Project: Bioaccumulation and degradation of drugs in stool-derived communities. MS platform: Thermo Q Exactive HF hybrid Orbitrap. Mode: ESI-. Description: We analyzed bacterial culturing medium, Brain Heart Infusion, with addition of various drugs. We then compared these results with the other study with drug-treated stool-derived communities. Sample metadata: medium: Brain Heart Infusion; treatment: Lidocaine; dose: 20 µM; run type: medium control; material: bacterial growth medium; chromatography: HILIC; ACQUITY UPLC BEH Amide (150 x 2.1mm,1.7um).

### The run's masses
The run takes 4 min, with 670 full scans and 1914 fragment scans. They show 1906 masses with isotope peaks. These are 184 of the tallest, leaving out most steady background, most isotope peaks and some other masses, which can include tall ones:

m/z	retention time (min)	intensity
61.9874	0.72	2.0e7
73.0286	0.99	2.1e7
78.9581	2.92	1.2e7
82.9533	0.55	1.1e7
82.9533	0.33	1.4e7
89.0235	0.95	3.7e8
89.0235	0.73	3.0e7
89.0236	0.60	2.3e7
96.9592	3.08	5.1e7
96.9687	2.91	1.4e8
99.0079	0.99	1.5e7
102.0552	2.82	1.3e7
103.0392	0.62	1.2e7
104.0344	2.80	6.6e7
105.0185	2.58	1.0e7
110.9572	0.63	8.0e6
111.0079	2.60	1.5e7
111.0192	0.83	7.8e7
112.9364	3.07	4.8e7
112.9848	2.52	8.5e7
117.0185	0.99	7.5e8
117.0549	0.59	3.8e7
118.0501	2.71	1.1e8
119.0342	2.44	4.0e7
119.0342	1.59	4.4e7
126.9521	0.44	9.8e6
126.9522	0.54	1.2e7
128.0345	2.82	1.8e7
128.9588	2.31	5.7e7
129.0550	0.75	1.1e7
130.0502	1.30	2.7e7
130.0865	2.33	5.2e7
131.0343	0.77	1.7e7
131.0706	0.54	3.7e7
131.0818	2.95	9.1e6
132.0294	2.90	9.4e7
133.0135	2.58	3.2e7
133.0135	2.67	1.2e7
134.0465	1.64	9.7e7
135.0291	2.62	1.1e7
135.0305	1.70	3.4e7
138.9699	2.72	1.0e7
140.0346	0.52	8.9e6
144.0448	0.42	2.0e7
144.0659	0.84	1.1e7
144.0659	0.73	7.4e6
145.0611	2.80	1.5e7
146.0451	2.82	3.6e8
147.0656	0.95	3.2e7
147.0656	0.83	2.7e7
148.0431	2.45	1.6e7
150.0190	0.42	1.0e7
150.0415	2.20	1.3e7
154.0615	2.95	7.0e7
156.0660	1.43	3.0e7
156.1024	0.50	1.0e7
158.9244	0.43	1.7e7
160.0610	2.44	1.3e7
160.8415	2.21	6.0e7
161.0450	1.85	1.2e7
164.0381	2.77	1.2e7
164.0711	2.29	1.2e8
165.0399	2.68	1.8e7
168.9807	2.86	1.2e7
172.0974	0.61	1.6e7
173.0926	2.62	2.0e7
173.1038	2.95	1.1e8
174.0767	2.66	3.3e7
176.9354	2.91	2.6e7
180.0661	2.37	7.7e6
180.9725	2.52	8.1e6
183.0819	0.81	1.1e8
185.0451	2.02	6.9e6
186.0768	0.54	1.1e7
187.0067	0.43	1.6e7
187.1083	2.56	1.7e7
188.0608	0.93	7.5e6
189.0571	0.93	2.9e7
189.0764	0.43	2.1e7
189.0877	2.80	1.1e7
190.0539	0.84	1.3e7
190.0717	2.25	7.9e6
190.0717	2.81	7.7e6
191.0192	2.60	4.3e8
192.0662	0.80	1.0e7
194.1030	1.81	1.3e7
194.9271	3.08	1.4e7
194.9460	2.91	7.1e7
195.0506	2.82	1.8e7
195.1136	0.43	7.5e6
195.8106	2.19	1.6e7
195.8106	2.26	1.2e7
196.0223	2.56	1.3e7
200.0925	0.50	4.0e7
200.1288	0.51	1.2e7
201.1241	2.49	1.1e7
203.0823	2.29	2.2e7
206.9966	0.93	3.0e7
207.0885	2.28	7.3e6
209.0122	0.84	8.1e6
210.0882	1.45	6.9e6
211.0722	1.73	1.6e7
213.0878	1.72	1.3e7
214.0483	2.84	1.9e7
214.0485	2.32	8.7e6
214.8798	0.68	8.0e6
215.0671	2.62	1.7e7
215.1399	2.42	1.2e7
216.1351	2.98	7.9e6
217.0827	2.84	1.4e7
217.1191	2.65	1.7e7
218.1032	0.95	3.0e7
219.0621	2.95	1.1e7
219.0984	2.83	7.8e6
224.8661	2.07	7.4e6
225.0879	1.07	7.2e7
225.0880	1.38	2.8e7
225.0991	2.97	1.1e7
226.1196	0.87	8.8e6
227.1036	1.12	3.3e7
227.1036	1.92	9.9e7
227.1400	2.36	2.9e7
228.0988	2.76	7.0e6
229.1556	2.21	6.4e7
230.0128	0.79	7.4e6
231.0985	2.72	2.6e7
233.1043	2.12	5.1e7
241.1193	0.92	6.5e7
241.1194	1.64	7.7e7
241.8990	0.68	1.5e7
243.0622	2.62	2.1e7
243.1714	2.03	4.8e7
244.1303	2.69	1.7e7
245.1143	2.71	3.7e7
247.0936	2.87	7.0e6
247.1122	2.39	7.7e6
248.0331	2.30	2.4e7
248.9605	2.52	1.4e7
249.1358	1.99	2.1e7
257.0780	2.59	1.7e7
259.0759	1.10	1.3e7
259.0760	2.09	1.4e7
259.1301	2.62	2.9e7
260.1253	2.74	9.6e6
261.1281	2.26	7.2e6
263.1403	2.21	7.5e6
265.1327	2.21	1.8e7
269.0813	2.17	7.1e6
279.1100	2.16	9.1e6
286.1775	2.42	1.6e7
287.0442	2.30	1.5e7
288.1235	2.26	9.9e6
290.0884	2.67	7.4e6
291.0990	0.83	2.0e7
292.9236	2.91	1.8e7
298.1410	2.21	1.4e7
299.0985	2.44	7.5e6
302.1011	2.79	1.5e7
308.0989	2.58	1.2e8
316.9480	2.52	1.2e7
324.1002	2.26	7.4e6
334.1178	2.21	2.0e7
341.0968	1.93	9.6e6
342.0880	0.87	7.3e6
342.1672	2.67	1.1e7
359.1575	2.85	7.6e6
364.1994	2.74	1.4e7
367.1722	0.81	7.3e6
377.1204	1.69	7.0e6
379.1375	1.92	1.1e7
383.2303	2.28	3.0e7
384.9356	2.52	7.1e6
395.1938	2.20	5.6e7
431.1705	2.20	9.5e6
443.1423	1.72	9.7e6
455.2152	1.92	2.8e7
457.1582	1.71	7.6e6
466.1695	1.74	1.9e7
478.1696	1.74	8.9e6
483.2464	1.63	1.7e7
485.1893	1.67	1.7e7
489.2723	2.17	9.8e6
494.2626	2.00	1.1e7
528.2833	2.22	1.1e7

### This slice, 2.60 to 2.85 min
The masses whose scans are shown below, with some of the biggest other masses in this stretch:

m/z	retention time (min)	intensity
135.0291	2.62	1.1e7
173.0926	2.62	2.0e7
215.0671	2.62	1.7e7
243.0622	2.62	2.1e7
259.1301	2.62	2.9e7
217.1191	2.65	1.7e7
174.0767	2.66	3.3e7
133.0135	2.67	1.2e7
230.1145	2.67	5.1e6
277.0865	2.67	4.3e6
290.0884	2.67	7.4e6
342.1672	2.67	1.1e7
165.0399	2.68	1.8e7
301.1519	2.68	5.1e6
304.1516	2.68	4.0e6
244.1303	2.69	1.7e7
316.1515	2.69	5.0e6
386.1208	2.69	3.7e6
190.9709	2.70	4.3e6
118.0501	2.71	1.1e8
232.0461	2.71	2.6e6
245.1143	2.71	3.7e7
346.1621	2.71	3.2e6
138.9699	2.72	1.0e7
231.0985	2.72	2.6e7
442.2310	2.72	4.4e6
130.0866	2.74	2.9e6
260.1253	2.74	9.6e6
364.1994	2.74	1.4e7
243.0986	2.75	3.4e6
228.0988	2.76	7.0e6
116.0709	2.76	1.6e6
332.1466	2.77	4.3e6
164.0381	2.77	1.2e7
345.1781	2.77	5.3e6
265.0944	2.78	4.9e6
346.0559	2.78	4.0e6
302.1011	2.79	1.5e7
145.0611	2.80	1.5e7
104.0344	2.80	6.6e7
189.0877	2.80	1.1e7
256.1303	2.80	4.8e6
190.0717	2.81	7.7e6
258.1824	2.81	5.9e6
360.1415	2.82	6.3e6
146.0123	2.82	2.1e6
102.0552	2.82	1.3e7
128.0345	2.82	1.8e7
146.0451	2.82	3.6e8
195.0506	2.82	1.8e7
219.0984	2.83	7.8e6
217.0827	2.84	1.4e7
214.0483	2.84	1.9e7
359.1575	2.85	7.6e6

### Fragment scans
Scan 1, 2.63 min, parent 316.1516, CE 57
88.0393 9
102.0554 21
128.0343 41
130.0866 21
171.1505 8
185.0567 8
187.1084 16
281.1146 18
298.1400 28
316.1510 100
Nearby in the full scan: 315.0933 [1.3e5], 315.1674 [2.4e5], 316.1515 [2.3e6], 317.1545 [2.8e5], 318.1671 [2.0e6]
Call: Likely formula C13H23N3O6 ([M-H]-, ion C13H22N3O6-). Confidence 0.95.
Candidates for C13H23N3O6 [M-H]-, with the chance of each:
0.04 Leu-Gly-Glu, CC(C)CC(N)C(=O)NCC(=O)NC(CCC(=O)O)C(=O)O
0.04 Gly-Ile-Glu, CCC(C)C(NC(=O)CN)C(=O)NC(CCC(=O)O)C(=O)O
0.03 Gly-Leu-Glu, CC(C)CC(NC(=O)CN)C(=O)NC(CCC(=O)O)C(=O)O
0.89 not listed
Assigned peaks:
m/z 88.0393 C3H6NO2-
m/z 102.0554 C4H8NO2-
m/z 128.0343 C5H6NO3- (C8H16N2O3 lost)
m/z 130.0866 C6H12NO2- (C7H10N2O4 lost)
m/z 171.1505 C9H19N2O- (C4H3NO5 lost)
m/z 185.0567 C7H9N2O4- (C6H13NO2 lost)
m/z 187.1084 C8H15N2O3- (C5H7NO3 lost)
m/z 281.1146 C13H17N2O5- (H2O + NH3 lost)
m/z 298.1400 C13H20N3O5- (H2O lost)
m/z 316.1510 precursor

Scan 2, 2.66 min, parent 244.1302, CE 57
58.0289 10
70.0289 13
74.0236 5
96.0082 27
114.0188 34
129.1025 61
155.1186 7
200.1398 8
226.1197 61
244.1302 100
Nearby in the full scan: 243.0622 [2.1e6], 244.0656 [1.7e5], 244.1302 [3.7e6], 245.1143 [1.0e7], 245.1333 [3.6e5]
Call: Composition C10H18N3O4-; not identified further. Confidence 1.00.
Assigned peaks:
m/z 58.0289 C2H4NO- (C8H14N2O3 lost)
m/z 70.0289 C3H4NO- (C7H14N2O3 lost)
m/z 74.0236 C2H4NO2- (C8H14N2O2 lost)
m/z 96.0082 C4H2NO2- (C6H16N2O2 lost)
m/z 114.0188 C4H4NO3- (C6H14N2O lost)
m/z 129.1025 C6H13N2O- (C4H5NO3 lost)
m/z 155.1186 C8H15N2O- (C2H3NO3 lost)
m/z 200.1398 C9H18N3O2- (CO2 lost)
m/z 226.1197 C10H16N3O3- (H2O lost)
m/z 244.1302 precursor

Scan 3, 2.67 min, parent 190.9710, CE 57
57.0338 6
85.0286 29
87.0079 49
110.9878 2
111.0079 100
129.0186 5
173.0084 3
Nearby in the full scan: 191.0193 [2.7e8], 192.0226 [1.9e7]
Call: Not annotated. The spectrum may be mixed.

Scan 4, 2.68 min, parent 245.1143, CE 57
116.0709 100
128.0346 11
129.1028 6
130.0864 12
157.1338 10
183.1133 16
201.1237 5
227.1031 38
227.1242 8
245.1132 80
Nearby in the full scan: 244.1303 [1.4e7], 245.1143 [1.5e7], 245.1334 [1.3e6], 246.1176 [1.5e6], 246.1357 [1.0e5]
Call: [M-H]- of C10H18N2O5. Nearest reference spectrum Val-Glu, NC(C(=O)NC(CCC(=O)O)C(=O)O)C(C)C; the fit is partial, so an isomer is as likely.
Assigned peaks:
m/z 116.0709 C5H10NO2- (C5H7NO3 lost)
m/z 128.0346 C5H6NO3- (C5H11NO2 lost)
m/z 157.1338 C8H17N2O- (C2O4 lost)
m/z 183.1133 C9H15N2O2- (CH2O3 lost)
m/z 201.1237 C9H17N2O3- (CO2 lost)
m/z 227.1031 C10H15N2O4- (H2O lost)
m/z 245.1132 precursor

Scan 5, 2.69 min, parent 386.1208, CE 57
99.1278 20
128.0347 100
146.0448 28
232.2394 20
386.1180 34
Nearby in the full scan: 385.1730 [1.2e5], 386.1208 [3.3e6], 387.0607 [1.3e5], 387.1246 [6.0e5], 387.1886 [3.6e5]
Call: Composition C15H20N3O9-; not identified further. This scan alone may not settle the call. Confidence 0.97.
Assigned peaks:
m/z 128.0347 C5H6NO3-
m/z 146.0448 C5H8NO4-
m/z 386.1180 precursor

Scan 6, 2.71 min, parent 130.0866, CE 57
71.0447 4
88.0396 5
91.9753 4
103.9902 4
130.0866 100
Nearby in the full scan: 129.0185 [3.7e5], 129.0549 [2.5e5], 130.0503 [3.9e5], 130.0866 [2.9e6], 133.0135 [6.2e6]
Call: Tentative composition C6H12NO2-.

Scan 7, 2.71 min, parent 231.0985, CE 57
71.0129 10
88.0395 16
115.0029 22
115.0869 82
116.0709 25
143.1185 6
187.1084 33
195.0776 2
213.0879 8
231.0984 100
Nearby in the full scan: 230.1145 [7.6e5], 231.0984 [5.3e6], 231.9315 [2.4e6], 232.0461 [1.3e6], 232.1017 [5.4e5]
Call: Composition C9H15N2O5-; not identified further. Confidence 1.00. Likely class: Carboxylic acids and derivatives.
Assigned peaks:
m/z 71.0129 C3H3O2- (C6H12N2O3 lost)
m/z 88.0395 C3H6NO2- (C6H9NO3 lost)
m/z 115.0029 C4H3O4- (C5H12N2O lost)
m/z 115.0869 C5H11N2O- (C4H4O4 lost)
m/z 116.0709 C5H10NO2- (C4H5NO3 lost)
m/z 143.1185 C7H15N2O- (C2O4 lost)
m/z 187.1084 C8H15N2O3- (CO2 lost)
m/z 213.0879 C9H13N2O4- (H2O lost)
m/z 231.0984 precursor

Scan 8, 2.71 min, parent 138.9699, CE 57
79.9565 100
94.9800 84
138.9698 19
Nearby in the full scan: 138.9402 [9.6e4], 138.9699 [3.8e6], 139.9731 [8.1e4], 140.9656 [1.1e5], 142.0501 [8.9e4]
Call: [M-H]- of C2H4O5S, probably Sulfoacetic acid, O=C(O)CS(=O)(=O)O. Confidence 0.80. Likely class: Organic sulfonic acids and derivatives.
Candidates for C2H4O5S [M-H]-, with the chance of each:
0.80 Sulfoacetic acid, O=C(O)CS(=O)(=O)O
0.20 not listed
Assigned peaks:
m/z 94.9800 CH3O3S- (CO2 lost)
m/z 138.9698 precursor

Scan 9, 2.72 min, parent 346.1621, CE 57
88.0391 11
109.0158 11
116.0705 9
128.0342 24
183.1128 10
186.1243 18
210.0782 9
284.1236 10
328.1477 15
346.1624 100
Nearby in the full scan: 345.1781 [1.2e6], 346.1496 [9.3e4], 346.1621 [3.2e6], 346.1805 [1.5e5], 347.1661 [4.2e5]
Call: Likely formula C14H25N3O7 ([M-H]-, ion C14H24N3O7-). Confidence 0.93.
Assigned peaks:
m/z 88.0391 C3H6NO2-
m/z 116.0705 C5H10NO2-
m/z 128.0342 C5H6NO3-
m/z 183.1128 C9H15N2O2- (C5H9NO5 lost)
m/z 186.1243 C8H16N3O2- (C6H8O5 lost)
m/z 284.1236 C12H18N3O5- (C2H6O2 lost)
m/z 328.1477 C14H22N3O6- (H2O lost)
m/z 346.1624 precursor

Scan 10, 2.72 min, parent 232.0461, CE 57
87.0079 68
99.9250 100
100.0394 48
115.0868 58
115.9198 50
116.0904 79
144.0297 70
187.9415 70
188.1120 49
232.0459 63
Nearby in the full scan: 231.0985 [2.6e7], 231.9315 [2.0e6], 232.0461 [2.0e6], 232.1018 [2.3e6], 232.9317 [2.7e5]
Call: Composition C8H10NO7-; not identified further. Some main peaks are unassigned, so the spectrum may be mixed. The spectrum may be mixed.

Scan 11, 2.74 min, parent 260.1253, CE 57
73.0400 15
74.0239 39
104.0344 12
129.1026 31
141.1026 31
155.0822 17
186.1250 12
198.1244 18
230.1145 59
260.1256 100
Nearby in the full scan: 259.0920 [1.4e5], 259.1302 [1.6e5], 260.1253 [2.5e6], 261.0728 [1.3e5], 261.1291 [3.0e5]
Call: Ranked ion formulas (unconfirmed): C10H18N3O5-, score 0.89. The first would be C10H19N3O5 as [M-H]-. Assuming C10H18N3O5-: peaks explained: 230.1145 C9H16N3O4-, 198.1244 C9H16N3O2-, 155.0822 C7H11N2O2-, 141.1026 C7H13N2O-, 129.1026 C6H13N2O-, 104.0344 C3H6NO3-, 74.0239 C2H4NO2-, 73.0400 C2H5N2O-. Neutral losses: CH2O to 230.1145, C2H2O3 to 186.1250.

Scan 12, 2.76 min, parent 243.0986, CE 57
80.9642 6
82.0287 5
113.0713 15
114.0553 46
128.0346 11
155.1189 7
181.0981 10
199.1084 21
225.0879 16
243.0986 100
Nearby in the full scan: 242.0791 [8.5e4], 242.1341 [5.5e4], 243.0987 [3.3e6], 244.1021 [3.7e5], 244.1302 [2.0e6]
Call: [M-H]- of C10H16N2O5; a weak lead is Prolylglutamic acid, O=C(O)CCC(NC(=O)C1CCCN1)C(=O)O or something close to it. Confidence 0.60. Likely class: Carboxylic acids and derivatives.
Assigned peaks:
m/z 82.0287 C4H4NO- (C6H11NO4 lost)
m/z 113.0713 C5H9N2O- (C5H6O4 lost)
m/z 114.0553 C5H8NO2- (C5H7NO3 lost)
m/z 128.0346 C5H6NO3- (C5H9NO2 lost)
m/z 155.1189 C8H15N2O- (C2O4 lost)
m/z 181.0981 C9H13N2O2- (CH2O3 lost)
m/z 199.1084 C9H15N2O3- (CO2 lost)
m/z 225.0879 C10H13N2O4- (H2O lost)
m/z 243.0986 precursor

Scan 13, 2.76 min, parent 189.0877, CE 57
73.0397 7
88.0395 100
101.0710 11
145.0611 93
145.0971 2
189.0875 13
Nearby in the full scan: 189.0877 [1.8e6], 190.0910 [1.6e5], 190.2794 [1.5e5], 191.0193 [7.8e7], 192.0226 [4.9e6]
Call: [M-H]- of C7H14N2O4; a weak lead is H-thr-ala-oh, CC(NC(=O)C(N)C(C)O)C(=O)O or something close to it. Confidence 0.57. Likely class: Carboxylic acids and derivatives.
Assigned peaks:
m/z 73.0397 C2H5N2O- (C5H8O3 lost)
m/z 88.0395 C3H6NO2- (C4H7NO2 lost)
m/z 101.0710 C4H9N2O- (C3H4O3 lost)
m/z 145.0611 C5H9N2O3- (C2H4O lost)
m/z 189.0875 precursor

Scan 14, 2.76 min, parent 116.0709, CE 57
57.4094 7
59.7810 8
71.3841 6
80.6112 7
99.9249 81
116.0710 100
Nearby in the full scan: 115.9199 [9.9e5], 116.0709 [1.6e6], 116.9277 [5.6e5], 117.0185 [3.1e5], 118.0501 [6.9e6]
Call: Composition C5H10NO2-; not identified further. This scan alone may not settle the call.

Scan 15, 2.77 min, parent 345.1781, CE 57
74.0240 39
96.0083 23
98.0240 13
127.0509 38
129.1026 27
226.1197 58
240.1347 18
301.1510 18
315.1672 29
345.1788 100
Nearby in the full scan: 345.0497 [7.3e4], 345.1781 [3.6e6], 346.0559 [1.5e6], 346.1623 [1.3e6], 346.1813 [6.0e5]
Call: Likely magnesium adduct ion: MgC18H27NO4-. Confidence 0.54.

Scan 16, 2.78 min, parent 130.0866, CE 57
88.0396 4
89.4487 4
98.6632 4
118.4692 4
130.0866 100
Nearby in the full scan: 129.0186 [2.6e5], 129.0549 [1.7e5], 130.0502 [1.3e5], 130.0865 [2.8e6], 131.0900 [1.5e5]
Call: Tentative composition C6H12NO2-. This scan alone may not settle the call.

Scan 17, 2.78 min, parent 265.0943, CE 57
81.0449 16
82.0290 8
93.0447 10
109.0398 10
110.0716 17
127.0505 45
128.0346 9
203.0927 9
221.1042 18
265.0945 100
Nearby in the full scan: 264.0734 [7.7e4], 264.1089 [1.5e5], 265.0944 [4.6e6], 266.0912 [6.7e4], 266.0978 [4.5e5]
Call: [M-H]- of C11H14N4O4; probably O=C1CCC(C(=O)NC(Cc2cnc[nH]2)C(=O)O)N1 or a near isomer. Confidence 0.71. Likely class: Carboxylic acids and derivatives.
Assigned peaks:
m/z 81.0449 C4H5N2- (C7H8N2O4 lost)
m/z 82.0290 C4H4NO- (C7H9N3O3 lost)
m/z 93.0447 C5H5N2- (C6H8N2O4 lost)
m/z 109.0398 C5H5N2O- (C6H8N2O3 lost)
m/z 110.0716 C5H8N3- (C6H5NO4 lost)
m/z 127.0505 C5H7N2O2- (C6H6N2O2 lost)
m/z 128.0346 C5H6NO3- (C6H7N3O lost)
m/z 203.0927 C10H11N4O- (CH2O3 lost)
m/z 221.1042 C10H13N4O2- (CO2 lost)
m/z 265.0945 precursor

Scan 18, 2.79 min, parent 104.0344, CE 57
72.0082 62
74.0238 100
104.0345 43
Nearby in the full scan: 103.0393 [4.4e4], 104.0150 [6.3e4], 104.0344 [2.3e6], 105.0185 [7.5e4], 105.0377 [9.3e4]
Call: Likely formula C3H7NO3 ([M-H]-, ion C3H6NO3-). Confidence 0.76.
Candidates for C3H7NO3 [M-H]-, with the chance of each:
0.48 SERINE, NC(CO)C(=O)O
0.08 2,3-dihydroxypropanamide, NC(=O)C(O)CO
0.44 not listed
Assigned peaks:
m/z 72.0082 C2H2NO2- (CH4O lost)
m/z 74.0238 C2H4NO2- (CH2O lost)
m/z 104.0345 precursor

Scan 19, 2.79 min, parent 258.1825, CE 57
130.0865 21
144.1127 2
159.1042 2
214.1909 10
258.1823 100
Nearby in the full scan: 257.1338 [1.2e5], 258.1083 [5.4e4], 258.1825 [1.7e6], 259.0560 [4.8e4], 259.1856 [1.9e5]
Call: [M-H]- of C12H25N3O3; probably H-Lys-Leu-OH, CC(C)CC(NC(=O)C(N)CCCCN)C(=O)O or a near isomer. Confidence 0.72. Likely class: Carboxylic acids and derivatives.
Candidates for C12H25N3O3 [M-H]-, with the chance of each:
0.38 H-Lys-Leu-OH, CC(C)CC(NC(=O)C(N)CCCCN)C(=O)O
0.14 Lysyl-Isoleucine, CCC(C)C(NC(=O)C(N)CCCCN)C(=O)O
0.48 not listed
Assigned peaks:
m/z 130.0865 C6H12NO2- (C6H12N2O lost)
m/z 144.1127 C6H14N3O- (C6H10O2 lost)
m/z 214.1909 C11H24N3O- (CO2 lost)
m/z 258.1823 precursor

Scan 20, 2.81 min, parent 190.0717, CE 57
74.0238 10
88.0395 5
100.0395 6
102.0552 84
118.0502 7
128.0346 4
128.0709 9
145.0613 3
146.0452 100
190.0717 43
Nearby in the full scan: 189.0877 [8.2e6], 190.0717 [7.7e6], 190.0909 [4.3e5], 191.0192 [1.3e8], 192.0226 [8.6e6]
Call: Tentatively N-lactoylthreonine, CC(O)C(=O)NC(C(=O)O)C(C)O (C7H13NO5, [M-H]-). Confidence 0.65. Likely class: Carboxylic acids and derivatives.
Candidates for C7H13NO5 [M-H]-, with the chance of each:
0.65 N-lactoylthreonine, CC(O)C(=O)NC(C(=O)O)C(C)O
0.35 not listed
Assigned peaks:
m/z 74.0238 C2H4NO2- (C5H8O3 lost)
m/z 88.0395 C3H6NO2- (C4H6O3 lost)
m/z 100.0395 C4H6NO2- (C3H6O3 lost)
m/z 102.0552 C4H8NO2- (C3H4O3 lost)
m/z 118.0502 C4H8NO3- (C3H4O2 lost)
m/z 128.0346 C5H6NO3- (C2H6O2 lost)
m/z 128.0709 C6H10NO2- (CH2O3 lost)
m/z 146.0452 C5H8NO4- (C2H4O lost)
m/z 190.0717 precursor

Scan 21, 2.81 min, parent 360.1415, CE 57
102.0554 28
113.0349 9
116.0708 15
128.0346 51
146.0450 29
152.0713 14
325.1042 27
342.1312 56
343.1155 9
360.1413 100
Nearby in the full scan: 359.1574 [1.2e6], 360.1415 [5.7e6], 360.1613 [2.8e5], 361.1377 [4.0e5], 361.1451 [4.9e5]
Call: [M-H]- of C14H23N3O8; probably Asp-Val-Glu, CC(C)C(NC(=O)C(N)CC(=O)O)C(=O)NC(CCC(=O)O)C(=O)O or a near isomer. Confidence 0.70.
Assigned peaks:
m/z 102.0554 C4H8NO2-
m/z 113.0349 C4H5N2O2-
m/z 116.0708 C5H10NO2-
m/z 128.0346 C5H6NO3-
m/z 146.0450 C5H8NO4-
m/z 152.0713 C8H10NO2-
m/z 325.1042 C14H17N2O7- (H2O + NH3 lost)
m/z 342.1312 C14H20N3O7- (H2O lost)
m/z 343.1155 C14H19N2O8- (NH3 lost)
m/z 360.1413 precursor

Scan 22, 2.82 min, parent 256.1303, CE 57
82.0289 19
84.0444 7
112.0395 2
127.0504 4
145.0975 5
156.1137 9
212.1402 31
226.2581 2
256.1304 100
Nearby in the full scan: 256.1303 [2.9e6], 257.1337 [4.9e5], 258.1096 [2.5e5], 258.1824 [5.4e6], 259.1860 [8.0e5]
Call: [M-H]- of C11H19N3O4; probably PyroGlu-Lys, NCCCCC(NC(=O)C1CCC(=O)N1)C(=O)O or a near isomer. Confidence 0.70. Likely class: Carboxylic acids and derivatives.
Assigned peaks:
m/z 82.0289 C4H4NO- (C7H14N2O3 lost)
m/z 84.0444 C4H6NO- (C7H12N2O3 lost)
m/z 112.0395 C5H6NO2- (C6H12N2O2 lost)
m/z 127.0504 C5H7N2O2- (C6H11NO2 lost)
m/z 145.0975 C6H13N2O2- (C5H5NO2 lost)
m/z 156.1137 C7H14N3O- (C4H4O3 lost)
m/z 212.1402 C10H18N3O2- (CO2 lost)
m/z 256.1304 precursor

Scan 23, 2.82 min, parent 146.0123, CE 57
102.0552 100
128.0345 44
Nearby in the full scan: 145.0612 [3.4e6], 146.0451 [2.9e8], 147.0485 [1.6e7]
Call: No annotation. The spectrum may be mixed.

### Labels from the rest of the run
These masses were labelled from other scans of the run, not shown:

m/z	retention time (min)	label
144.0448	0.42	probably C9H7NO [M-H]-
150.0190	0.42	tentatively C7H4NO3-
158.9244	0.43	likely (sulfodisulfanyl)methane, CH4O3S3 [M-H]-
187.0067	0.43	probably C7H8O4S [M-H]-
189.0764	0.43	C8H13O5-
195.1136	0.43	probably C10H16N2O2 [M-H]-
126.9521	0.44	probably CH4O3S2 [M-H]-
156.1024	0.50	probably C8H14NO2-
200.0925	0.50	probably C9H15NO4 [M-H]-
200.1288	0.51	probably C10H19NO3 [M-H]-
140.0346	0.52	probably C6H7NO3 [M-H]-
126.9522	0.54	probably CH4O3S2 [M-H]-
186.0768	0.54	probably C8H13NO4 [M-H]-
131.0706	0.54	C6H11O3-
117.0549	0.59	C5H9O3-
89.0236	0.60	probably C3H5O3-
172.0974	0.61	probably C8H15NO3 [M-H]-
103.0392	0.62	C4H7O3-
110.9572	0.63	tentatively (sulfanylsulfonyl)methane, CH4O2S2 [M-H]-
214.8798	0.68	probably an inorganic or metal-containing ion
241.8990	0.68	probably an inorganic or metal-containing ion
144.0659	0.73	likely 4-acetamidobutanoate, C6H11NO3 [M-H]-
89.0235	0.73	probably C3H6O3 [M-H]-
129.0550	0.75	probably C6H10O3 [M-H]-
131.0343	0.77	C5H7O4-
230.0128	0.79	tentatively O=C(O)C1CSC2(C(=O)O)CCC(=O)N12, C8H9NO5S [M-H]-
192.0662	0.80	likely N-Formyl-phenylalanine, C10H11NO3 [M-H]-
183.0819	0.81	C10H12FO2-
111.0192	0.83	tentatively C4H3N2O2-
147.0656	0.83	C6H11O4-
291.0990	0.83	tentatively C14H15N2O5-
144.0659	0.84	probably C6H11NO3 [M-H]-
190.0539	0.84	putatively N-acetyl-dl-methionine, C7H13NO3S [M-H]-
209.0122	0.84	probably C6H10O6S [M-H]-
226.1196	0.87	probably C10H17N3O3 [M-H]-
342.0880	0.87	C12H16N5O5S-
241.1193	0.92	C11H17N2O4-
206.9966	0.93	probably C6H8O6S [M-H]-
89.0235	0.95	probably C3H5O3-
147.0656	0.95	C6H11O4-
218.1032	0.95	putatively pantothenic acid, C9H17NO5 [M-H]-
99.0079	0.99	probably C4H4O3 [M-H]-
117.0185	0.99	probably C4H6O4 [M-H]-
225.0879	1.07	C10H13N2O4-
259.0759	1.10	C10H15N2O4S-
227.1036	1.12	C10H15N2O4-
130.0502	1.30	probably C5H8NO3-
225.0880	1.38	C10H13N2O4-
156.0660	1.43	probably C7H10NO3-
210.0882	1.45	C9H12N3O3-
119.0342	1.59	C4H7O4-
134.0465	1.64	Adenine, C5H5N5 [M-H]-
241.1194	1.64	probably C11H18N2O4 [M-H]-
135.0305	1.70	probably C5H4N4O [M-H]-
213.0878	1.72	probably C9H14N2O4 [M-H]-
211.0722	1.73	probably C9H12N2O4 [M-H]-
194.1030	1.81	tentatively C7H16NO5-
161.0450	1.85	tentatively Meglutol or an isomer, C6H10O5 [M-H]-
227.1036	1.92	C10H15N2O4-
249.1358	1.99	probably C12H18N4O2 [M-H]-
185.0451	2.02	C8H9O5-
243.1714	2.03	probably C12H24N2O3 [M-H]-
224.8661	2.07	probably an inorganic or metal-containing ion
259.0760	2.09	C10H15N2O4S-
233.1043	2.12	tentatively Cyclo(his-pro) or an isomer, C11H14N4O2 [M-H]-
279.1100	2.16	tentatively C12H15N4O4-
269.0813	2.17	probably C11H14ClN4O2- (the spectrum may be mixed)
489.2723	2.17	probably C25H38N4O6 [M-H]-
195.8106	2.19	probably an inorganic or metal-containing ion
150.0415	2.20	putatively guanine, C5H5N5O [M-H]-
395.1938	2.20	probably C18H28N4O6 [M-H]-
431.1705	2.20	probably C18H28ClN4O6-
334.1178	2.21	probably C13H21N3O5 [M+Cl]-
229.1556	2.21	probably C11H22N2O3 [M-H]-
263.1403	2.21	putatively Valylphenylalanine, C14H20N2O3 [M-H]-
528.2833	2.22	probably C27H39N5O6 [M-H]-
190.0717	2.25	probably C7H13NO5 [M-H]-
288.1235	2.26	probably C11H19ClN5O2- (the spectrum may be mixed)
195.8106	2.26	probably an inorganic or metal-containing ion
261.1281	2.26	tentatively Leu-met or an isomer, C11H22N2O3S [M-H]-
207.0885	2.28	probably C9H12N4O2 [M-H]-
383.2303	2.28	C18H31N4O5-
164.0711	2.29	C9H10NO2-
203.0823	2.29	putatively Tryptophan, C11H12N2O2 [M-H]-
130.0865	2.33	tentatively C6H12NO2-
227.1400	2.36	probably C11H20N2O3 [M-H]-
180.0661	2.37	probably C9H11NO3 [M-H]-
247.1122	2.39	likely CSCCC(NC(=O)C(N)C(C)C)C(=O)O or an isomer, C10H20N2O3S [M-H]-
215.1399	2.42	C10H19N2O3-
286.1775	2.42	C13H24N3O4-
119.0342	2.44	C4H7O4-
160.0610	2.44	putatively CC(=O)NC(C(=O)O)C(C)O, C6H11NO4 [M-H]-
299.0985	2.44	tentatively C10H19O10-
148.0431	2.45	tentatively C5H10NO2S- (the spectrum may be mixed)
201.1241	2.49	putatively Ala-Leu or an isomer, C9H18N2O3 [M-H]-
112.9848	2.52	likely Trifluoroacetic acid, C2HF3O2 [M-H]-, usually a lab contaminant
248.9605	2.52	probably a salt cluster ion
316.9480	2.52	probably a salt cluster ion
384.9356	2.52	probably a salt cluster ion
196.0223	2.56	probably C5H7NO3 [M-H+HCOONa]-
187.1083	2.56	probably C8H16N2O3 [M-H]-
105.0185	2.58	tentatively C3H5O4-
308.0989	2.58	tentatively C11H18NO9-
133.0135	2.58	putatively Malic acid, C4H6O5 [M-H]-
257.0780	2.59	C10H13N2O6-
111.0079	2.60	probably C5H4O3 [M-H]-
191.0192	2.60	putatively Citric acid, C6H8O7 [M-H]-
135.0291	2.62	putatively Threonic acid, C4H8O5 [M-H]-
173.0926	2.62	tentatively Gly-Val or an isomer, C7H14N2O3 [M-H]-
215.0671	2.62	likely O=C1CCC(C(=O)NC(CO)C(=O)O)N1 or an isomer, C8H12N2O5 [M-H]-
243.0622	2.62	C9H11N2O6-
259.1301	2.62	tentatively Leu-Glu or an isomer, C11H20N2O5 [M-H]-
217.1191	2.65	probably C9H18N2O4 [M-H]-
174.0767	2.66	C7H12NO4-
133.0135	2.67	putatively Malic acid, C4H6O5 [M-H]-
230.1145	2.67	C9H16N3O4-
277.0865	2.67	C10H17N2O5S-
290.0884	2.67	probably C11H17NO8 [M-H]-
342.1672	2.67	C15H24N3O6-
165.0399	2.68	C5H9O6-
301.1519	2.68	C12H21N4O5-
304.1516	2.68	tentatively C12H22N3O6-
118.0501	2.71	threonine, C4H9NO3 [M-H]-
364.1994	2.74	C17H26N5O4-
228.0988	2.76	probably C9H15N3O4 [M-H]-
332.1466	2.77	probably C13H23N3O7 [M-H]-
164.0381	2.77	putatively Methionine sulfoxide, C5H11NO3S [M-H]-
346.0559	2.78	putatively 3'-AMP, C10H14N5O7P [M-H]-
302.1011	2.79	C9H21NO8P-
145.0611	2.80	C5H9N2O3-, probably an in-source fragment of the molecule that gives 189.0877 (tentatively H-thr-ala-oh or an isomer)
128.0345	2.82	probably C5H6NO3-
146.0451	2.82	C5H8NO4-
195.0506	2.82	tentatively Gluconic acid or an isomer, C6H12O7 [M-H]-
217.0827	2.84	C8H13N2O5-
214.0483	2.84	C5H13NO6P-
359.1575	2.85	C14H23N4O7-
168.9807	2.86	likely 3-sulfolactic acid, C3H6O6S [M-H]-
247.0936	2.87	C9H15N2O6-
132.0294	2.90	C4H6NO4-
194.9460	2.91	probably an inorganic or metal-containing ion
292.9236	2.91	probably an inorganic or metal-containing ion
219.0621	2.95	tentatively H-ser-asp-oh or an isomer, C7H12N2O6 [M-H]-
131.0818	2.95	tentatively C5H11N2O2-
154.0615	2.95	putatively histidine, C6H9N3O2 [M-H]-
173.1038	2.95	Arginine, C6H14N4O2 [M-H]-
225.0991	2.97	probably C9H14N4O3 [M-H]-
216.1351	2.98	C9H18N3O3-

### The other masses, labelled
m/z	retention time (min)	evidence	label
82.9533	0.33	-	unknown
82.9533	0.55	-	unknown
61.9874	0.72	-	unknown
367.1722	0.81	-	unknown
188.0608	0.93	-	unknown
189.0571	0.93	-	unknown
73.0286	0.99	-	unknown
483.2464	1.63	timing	probably [2M-H]- of the molecule that gives 241.1194 (C11H18N2O4)
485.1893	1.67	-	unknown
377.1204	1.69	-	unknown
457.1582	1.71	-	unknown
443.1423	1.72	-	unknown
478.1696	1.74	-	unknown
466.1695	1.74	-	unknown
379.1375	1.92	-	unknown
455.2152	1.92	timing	probably [2M-H]- of the molecule that gives 227.1036 (C10H16N2O4)
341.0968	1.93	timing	probably [M+CF3COO]- of the molecule that gives 227.1036 (C10H16N2O4)
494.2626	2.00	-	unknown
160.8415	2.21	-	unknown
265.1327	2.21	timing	probably [M+Cl]- of the molecule that gives 229.1556 (C11H22N2O3)
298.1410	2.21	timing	probably [M-H]- of the molecule that gives 334.1178 (C13H21N3O5)
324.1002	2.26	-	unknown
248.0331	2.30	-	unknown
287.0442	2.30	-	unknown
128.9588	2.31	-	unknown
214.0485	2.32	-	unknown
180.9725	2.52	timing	probably [M-H+HCOONa]- of the molecule that gives 112.9848 (likely Trifluoroacetic acid), usually a lab contaminant
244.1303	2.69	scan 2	C10H18N3O4-
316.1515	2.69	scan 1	probably C13H23N3O6 [M-H]-
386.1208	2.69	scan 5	probably C15H20N3O9-
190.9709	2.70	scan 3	unknown
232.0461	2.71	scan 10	probably C8H10NO7- (the spectrum may be mixed)
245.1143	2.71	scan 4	tentatively Val-Glu or an isomer, C10H18N2O5 [M-H]-
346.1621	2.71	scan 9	probably C14H25N3O7 [M-H]-
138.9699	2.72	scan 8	likely Sulfoacetic acid, C2H4O5S [M-H]-
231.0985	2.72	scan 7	C9H15N2O5-
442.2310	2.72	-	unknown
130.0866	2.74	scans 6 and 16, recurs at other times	tentatively C6H12NO2- (perhaps background, or a peak's tail)
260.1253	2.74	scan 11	unknown
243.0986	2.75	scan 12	tentatively Prolylglutamic acid or an isomer, C10H16N2O5 [M-H]-
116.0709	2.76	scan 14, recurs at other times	probably C5H10NO2- (perhaps background, or a peak's tail)
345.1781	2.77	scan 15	probably a magnesium adduct ion
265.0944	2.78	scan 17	likely O=C1CCC(C(=O)NC(Cc2cnc[nH]2)C(=O)O)N1 or an isomer, C11H14N4O4 [M-H]-
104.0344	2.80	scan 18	probably C3H7NO3 [M-H]-
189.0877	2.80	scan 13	tentatively H-thr-ala-oh or an isomer, C7H14N2O4 [M-H]-
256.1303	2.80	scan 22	likely PyroGlu-Lys or an isomer, C11H19N3O4 [M-H]-
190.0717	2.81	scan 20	tentatively N-lactoylthreonine, C7H13NO5 [M-H]-
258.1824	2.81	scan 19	likely H-Lys-Leu-OH or an isomer, C12H25N3O3 [M-H]-
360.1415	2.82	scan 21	likely Asp-Val-Glu or an isomer, C14H23N3O8 [M-H]-
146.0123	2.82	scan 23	unknown
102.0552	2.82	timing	probably an in-source fragment of the molecule that gives 190.0717 (tentatively N-lactoylthreonine)
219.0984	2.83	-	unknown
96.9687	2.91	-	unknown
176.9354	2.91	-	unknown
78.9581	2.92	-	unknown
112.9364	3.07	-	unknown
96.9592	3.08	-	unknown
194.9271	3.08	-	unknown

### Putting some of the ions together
- At 1.64 min, 2 masses probably come from one molecule, C11H18N2O4: 241.1194 [M-H]- and 483.2464 [2M-H]-.
- At 1.92 min, 3 masses probably come from one molecule, C10H16N2O4: 227.1036 [M-H]-, 341.0968 [M+CF3COO]- and 455.2152 [2M-H]-.
- At 2.21 min, 2 masses probably come from one molecule, C13H21N3O5: 334.1178 [M+Cl]- and 298.1410 [M-H]-.
- At 2.21 min, 2 masses probably come from one molecule, C11H22N2O3: 229.1556 [M-H]- and 265.1327 [M+Cl]-.
- At 2.52 min, 2 masses probably come from one molecule, likely Trifluoroacetic acid (C2HF3O2), usually a lab contaminant: 112.9848 [M-H]- and 180.9725 [M-H+HCOONa]-.
- At 2.80 min, 2 masses probably come from one molecule, tentatively H-thr-ala-oh or an isomer (C7H14N2O4): 189.0877 [M-H]- and 145.0611 fragment.
- At 2.81 min, 2 masses probably come from one molecule, tentatively N-lactoylthreonine (C7H13NO5): 190.0717 [M-H]- and 102.0552 fragment.